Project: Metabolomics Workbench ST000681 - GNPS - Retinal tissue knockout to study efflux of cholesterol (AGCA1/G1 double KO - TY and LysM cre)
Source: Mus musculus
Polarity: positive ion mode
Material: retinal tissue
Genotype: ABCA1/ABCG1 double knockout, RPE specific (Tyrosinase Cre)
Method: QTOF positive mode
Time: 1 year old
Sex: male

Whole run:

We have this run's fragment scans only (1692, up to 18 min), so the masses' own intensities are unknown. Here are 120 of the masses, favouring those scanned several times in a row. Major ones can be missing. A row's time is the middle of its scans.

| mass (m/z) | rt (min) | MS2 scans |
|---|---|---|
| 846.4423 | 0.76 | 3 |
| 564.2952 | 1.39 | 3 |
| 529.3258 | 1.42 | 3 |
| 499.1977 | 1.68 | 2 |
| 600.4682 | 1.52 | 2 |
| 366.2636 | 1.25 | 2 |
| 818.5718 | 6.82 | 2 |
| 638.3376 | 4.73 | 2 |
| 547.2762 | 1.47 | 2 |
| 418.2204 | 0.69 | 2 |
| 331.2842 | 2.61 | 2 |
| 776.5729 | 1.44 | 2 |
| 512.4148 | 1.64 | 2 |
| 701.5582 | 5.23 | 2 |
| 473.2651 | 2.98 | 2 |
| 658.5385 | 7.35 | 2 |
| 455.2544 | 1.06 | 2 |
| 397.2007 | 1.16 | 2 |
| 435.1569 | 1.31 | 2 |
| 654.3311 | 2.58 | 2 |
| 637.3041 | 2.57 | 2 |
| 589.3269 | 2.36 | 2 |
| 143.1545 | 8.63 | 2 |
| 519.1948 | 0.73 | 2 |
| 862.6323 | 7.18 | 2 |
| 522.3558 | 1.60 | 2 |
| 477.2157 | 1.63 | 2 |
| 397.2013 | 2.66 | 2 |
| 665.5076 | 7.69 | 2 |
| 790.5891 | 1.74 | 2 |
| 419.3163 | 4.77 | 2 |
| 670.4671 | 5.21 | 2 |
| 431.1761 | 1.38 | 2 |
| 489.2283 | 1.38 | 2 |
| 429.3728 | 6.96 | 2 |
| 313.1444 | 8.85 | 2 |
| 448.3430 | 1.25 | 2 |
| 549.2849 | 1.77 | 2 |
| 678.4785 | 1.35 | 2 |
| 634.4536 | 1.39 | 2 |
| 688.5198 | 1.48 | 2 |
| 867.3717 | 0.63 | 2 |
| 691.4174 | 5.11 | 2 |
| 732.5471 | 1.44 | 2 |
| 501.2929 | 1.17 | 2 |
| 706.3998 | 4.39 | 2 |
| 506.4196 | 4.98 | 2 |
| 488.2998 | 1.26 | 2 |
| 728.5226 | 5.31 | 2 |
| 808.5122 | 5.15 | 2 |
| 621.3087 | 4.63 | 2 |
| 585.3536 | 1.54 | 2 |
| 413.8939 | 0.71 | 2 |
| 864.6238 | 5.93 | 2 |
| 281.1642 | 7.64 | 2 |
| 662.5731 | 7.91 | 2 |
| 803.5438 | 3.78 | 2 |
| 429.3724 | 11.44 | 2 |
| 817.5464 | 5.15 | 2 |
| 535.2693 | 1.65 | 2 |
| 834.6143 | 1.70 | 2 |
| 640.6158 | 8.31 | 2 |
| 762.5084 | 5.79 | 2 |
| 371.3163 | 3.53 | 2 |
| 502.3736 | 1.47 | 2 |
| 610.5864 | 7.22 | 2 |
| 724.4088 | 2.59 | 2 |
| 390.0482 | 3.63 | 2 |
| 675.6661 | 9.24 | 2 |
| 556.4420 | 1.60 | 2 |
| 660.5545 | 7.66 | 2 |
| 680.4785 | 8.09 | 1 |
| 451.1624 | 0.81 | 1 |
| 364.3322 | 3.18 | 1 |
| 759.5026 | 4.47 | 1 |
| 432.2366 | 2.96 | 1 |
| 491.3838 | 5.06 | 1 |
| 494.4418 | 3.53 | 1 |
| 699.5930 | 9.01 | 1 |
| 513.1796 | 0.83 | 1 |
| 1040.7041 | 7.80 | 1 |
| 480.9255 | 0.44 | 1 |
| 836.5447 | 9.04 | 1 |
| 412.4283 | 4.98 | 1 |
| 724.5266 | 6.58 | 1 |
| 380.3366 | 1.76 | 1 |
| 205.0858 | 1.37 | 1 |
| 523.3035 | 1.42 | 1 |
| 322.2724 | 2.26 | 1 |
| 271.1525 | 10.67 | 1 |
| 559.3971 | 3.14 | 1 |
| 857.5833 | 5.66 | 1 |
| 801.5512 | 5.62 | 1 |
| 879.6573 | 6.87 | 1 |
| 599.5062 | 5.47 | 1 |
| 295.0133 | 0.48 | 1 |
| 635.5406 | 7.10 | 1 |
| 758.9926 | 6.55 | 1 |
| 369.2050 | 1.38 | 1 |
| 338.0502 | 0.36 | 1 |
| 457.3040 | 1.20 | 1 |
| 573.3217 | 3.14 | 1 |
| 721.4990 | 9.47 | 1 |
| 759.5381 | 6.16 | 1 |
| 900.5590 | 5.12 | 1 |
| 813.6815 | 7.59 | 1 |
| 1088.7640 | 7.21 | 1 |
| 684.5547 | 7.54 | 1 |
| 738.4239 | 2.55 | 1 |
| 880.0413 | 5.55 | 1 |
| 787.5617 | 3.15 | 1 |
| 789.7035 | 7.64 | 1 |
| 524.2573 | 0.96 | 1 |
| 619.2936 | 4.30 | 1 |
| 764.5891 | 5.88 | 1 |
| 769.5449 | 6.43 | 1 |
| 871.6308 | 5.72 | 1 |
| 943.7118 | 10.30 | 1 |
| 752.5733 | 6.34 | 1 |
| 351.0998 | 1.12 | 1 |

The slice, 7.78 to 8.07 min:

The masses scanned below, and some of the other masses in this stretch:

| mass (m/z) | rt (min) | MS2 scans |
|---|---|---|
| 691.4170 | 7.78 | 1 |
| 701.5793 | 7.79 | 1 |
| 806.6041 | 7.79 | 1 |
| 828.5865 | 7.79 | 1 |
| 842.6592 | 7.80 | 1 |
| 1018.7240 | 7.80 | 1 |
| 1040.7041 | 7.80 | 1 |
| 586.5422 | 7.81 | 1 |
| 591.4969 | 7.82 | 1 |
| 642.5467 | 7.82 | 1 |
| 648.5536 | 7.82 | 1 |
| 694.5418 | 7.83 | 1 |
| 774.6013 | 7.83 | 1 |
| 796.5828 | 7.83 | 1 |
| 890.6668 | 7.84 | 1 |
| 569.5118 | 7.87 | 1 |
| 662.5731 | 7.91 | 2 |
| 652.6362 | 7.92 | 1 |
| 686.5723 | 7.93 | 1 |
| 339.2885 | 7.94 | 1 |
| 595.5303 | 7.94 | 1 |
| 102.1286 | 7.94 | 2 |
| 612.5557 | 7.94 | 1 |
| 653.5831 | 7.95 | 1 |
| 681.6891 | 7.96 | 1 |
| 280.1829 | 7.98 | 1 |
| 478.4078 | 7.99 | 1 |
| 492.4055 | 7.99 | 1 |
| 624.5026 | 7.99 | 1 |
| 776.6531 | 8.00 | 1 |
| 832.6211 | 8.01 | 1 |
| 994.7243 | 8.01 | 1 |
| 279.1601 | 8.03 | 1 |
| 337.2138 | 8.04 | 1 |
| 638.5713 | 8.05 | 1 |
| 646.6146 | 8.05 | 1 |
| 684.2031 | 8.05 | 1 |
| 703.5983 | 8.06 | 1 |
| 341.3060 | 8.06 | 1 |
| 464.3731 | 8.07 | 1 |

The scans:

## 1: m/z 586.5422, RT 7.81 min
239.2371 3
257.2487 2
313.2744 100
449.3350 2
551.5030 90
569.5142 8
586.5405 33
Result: [M+NH4]+ of DG 16:0_16:0, C35H68O5 (rule-based lipid annotation).
Fragment ions: m/z 586.5405 C35H72NO5+ (precursor); m/z 569.5142 C35H69O5+; m/z 551.5030 C35H67O4+; m/z 313.2744 C19H37O3+

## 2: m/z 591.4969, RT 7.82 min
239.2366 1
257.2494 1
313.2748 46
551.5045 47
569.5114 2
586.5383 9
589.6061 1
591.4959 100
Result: Comes out with scan 1, and together they fit one molecule, C35H68O5, as [M+NH4]+ there and [M+Na]+ here. So this ion is probably C35H68NaO5+.
Fragment ions: m/z 591.4959 C35H68NaO5+ (precursor); m/z 313.2748 C19H37O3+

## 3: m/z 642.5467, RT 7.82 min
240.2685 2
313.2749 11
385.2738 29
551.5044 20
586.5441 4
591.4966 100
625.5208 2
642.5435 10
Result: Best ion formula, uncertain: C41H72NO4+.

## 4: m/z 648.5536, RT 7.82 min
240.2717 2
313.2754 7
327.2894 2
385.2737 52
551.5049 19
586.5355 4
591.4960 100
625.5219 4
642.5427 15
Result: Best ion formula, uncertain: C40H74NO5+.
Fragment ions: m/z 591.4960 C37H67O5+; m/z 551.5049 C35H67O4+; m/z 313.2754 C19H37O3+

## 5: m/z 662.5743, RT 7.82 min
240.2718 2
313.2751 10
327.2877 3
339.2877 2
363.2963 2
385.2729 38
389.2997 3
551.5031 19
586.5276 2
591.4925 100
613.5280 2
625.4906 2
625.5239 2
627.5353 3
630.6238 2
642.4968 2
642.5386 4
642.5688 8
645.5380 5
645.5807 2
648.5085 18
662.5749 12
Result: Best ion formula, uncertain: C41H76NO5+. (p = 0.79). Likely class: Glycerolipids. A better scan would help confirm this.
Fragment ions: m/z 662.5749 C41H76NO5+ (precursor); m/z 551.5031 C35H67O4+; m/z 313.2751 C19H37O3+

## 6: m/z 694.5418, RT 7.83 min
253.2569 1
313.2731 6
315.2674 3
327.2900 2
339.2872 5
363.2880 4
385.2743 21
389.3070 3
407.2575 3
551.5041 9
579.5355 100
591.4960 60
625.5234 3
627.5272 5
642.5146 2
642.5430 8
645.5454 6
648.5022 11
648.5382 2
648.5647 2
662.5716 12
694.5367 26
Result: Ion formula C37H77NO8P+; adduct and structure open.

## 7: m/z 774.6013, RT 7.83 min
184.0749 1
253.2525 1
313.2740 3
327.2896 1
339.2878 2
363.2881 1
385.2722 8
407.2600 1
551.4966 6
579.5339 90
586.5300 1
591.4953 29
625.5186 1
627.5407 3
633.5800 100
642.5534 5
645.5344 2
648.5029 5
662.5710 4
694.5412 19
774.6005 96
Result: Lipid: PE 38:1 (C43H84NO8P, [M+H]+). Sum composition; the individual chains are not resolved.
Fragment ions: m/z 774.6005 C43H85NO8P+ (precursor); m/z 694.5412 C37H77NO8P+; m/z 648.5029 C35H71NO7P+; m/z 633.5800 C41H77O4+; m/z 591.4953 C37H67O5+; m/z 579.5339 C37H71O4+

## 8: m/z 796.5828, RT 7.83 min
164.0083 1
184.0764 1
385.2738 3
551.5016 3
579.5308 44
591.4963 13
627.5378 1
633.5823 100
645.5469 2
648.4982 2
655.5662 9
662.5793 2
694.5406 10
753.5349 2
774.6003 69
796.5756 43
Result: Appears at about the same time as scan 7, and together they fit one molecule, C43H84NO8P, as [M+H]+ there and [M+Na]+ here. That would make the ion C43H84NNaO8P+.
Fragment ions: m/z 796.5756 C43H84NNaO8P+ (precursor); m/z 655.5662 C41H76NaO4+

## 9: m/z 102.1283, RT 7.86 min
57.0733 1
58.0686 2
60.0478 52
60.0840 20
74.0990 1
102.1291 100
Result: Best ion formula, uncertain: C6H16N+.

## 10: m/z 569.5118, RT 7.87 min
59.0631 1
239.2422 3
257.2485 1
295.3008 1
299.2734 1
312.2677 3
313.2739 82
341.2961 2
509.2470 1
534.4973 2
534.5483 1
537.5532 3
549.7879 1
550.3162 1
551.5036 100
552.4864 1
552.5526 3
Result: Elutes with scan 1, and the two masses fit one molecule, C35H68O5, as [M+NH4]+ there and [M+H]+ here. The ion is then C35H69O5+.
Fragment ions: m/z 551.5036 C35H67O4+; m/z 313.2739 C19H37O3+

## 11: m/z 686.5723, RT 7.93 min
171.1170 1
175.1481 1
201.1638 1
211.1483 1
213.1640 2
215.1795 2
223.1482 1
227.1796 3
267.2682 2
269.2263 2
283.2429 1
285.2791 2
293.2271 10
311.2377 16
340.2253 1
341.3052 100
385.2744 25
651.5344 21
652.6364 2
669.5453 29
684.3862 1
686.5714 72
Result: Lipid: DG 18:0_22:6 (C43H72O5, [M+NH4]+).
Fragment ions: m/z 686.5714 C43H76NO5+ (precursor); m/z 669.5453 C43H73O5+; m/z 651.5344 C43H71O4+; m/z 385.2744 C25H37O3+; m/z 341.3052 C21H41O3+; m/z 311.2377 C22H31O+; m/z 293.2271 C22H29+

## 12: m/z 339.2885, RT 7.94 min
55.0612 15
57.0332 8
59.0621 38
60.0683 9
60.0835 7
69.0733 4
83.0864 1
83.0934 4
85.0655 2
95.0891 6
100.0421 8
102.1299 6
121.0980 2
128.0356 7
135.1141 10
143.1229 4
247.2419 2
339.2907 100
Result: Ion formula C21H39O3+; adduct and structure open. A better scan would help confirm this.

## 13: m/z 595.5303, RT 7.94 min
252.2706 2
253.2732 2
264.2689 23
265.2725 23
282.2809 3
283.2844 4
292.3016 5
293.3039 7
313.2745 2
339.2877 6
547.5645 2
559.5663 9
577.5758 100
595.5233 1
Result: Best ion formula, uncertain: C37H71O5+. Much of the strong signal is not assigned to this ion.

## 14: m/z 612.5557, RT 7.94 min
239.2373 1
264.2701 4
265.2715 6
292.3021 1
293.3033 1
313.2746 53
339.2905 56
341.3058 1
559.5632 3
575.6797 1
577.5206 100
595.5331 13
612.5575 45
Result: DG 16:0_18:1, C37H70O5, [M+NH4]+; diacylglycerol by its class-specific fragments.
Fragment ions: m/z 612.5575 C37H74NO5+ (precursor); m/z 595.5331 C37H71O5+; m/z 577.5206 C37H69O4+; m/z 339.2905 C21H39O3+; m/z 313.2746 C19H37O3+; m/z 264.2701 C18H34N+

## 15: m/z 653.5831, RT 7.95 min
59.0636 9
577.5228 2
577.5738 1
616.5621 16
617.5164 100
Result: Best ion formula, uncertain: C39H77N2O5+. A better scan would help confirm this. Much of the strong signal is not assigned to this ion.

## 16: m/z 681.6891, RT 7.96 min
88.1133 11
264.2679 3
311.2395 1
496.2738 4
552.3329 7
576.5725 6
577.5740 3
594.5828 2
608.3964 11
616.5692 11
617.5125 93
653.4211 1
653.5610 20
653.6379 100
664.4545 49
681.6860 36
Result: Likely inorganic or metal-containing ion. (p = 0.80)

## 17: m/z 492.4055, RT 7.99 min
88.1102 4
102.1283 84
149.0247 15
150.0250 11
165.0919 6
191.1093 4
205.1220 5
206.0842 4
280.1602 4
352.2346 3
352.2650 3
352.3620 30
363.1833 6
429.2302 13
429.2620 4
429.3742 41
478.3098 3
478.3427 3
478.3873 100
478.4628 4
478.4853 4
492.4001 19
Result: Best ion formula, uncertain: C30H54NO4+. (p = 0.53).
Fragment ions: m/z 478.3873 C29H52NO4+; m/z 429.3742 C29H49O2+; m/z 205.1220 C13H17O2+; m/z 165.0919 C10H13O2+; m/z 149.0247 C8H5O3+; m/z 102.1283 C6H16N+

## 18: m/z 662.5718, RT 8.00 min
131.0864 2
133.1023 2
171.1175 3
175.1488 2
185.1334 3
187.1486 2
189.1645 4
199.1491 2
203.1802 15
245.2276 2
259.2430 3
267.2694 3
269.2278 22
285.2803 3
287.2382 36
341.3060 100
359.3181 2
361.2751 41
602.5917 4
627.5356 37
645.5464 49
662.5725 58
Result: Lipid: DG 18:0_20:4 (C41H72O5, [M+NH4]+). Double-bond positions are not determined.
Fragment ions: m/z 662.5725 C41H76NO5+ (precursor); m/z 645.5464 C41H73O5+; m/z 627.5356 C41H71O4+; m/z 361.2751 C23H37O3+; m/z 341.3060 C21H41O3+; m/z 287.2382 C20H31O+; m/z 269.2278 C20H29+; m/z 203.1802 C15H23+

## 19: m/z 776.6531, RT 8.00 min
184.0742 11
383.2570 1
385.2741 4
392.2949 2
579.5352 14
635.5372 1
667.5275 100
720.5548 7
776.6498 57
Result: Best ion formula, uncertain: C44H91NO7P+. Much of the strong signal is not assigned to this ion.

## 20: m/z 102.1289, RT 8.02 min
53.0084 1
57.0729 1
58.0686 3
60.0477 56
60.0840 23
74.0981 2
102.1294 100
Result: Best ion formula, uncertain: C6H16N+.

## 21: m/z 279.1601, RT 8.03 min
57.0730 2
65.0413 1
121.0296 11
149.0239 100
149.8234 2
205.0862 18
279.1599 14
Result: Likely formula C16H22O4 ([M+H]+, ion C16H23O4+). (p = 0.96). Likely class: Benzene and substituted derivatives.
Ranked candidates for C16H22O4 [M+H]+: Octyl hydrogen phthalate, CCCCCCCCOC(=O)c1ccccc1C(=O)O: 0.43; Dibutyl phthalate, CCCCOC(=O)c1ccccc1C(=O)OCCCC: 0.11; Diisobutyl phthalate, CC(C)COC(=O)c1ccccc1C(=O)OCC(C)C: 0.04; Butyl isobutyl phthalate, CCCCOC(=O)c1ccccc1C(=O)OCC(C)C: 0.03; something else: 0.39
Fragment ions: m/z 279.1599 C16H23O4+ (precursor); m/z 205.0862 C12H13O3+; m/z 149.0239 C8H5O3+; m/z 121.0296 C7H5O2+

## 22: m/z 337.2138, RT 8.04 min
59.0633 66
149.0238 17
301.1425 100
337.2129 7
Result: Likely metal adduct ion. (p = 0.54)

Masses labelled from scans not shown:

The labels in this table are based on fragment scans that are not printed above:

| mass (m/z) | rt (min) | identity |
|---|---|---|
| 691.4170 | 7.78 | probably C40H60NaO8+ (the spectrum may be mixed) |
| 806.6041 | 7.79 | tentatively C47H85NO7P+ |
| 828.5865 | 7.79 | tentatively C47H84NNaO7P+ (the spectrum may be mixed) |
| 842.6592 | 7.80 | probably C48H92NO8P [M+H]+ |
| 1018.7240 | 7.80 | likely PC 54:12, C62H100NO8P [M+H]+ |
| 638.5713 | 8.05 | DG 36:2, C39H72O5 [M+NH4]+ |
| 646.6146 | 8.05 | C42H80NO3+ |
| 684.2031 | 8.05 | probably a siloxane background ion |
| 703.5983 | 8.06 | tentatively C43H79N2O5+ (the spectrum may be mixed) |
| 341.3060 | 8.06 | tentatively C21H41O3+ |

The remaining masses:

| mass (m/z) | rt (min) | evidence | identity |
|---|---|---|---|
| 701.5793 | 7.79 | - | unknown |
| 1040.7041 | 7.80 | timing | probably [M+Na]+ of the molecule that gives 1018.7240 (likely PC 54:12) |
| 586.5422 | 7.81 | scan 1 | DG 16:0_16:0, C35H68O5 [M+NH4]+ |
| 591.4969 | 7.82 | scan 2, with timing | probably [M+Na]+ of the molecule that gives 586.5422 (DG 16:0_16:0) |
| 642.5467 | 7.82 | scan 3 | tentatively C41H72NO4+ |
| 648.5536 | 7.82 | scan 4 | tentatively C40H74NO5+ |
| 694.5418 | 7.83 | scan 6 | probably C37H77NO8P+ |
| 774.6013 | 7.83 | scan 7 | PE 38:1, C43H84NO8P [M+H]+ |
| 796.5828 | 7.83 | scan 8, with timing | probably [M+Na]+ of the molecule that gives 774.6013 (PE 38:1) |
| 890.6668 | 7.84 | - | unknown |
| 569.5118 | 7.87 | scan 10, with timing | probably [M+H]+ of the molecule that gives 586.5422 (DG 16:0_16:0) |
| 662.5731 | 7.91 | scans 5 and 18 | DG 18:0_20:4, C41H72O5 [M+NH4]+ |
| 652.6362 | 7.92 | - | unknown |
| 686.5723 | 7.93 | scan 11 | DG 18:0_22:6, C43H72O5 [M+NH4]+ |
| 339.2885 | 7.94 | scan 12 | probably C21H39O3+ |
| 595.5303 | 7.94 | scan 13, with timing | probably [M+H]+ of the molecule that gives 612.5557 (DG 16:0_18:1) |
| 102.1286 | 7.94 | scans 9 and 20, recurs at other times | tentatively C6H16N+ (perhaps background, or a peak's tail) |
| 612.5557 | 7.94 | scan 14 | DG 16:0_18:1, C37H70O5 [M+NH4]+ |
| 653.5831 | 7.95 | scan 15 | tentatively C39H77N2O5+ (the spectrum may be mixed) |
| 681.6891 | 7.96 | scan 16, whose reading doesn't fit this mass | unknown |
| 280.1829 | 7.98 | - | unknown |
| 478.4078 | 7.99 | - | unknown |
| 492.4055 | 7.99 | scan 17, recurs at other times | tentatively C30H54NO4+ (perhaps background, or a peak's tail) |
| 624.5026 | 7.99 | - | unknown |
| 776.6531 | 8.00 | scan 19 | tentatively C44H91NO7P+ (the spectrum may be mixed) |
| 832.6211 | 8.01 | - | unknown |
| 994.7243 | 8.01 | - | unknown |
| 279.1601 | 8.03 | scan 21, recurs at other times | probably C16H22O4 [M+H]+ (perhaps background, or a peak's tail) |
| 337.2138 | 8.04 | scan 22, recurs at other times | probably a metal adduct ion (perhaps background, or a peak's tail) |
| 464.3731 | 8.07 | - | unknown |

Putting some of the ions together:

- At 7.80 min, 2 masses probably come from one molecule, likely PC 54:12 (C62H100NO8P): 1018.7240 [M+H]+ and 1040.7041 [M+Na]+.
- At 7.81 min, 3 masses probably come from one molecule, DG 16:0_16:0 (C35H68O5): 586.5422 [M+NH4]+, 569.5118 [M+H]+ and 591.4969 [M+Na]+.
- At 7.83 min, 2 masses probably come from one molecule, PE 38:1 (C43H84NO8P): 774.6013 [M+H]+ and 796.5828 [M+Na]+.
- At 7.94 min, 2 masses probably come from one molecule, DG 16:0_18:1 (C37H70O5): 612.5557 [M+NH4]+ and 595.5303 [M+H]+.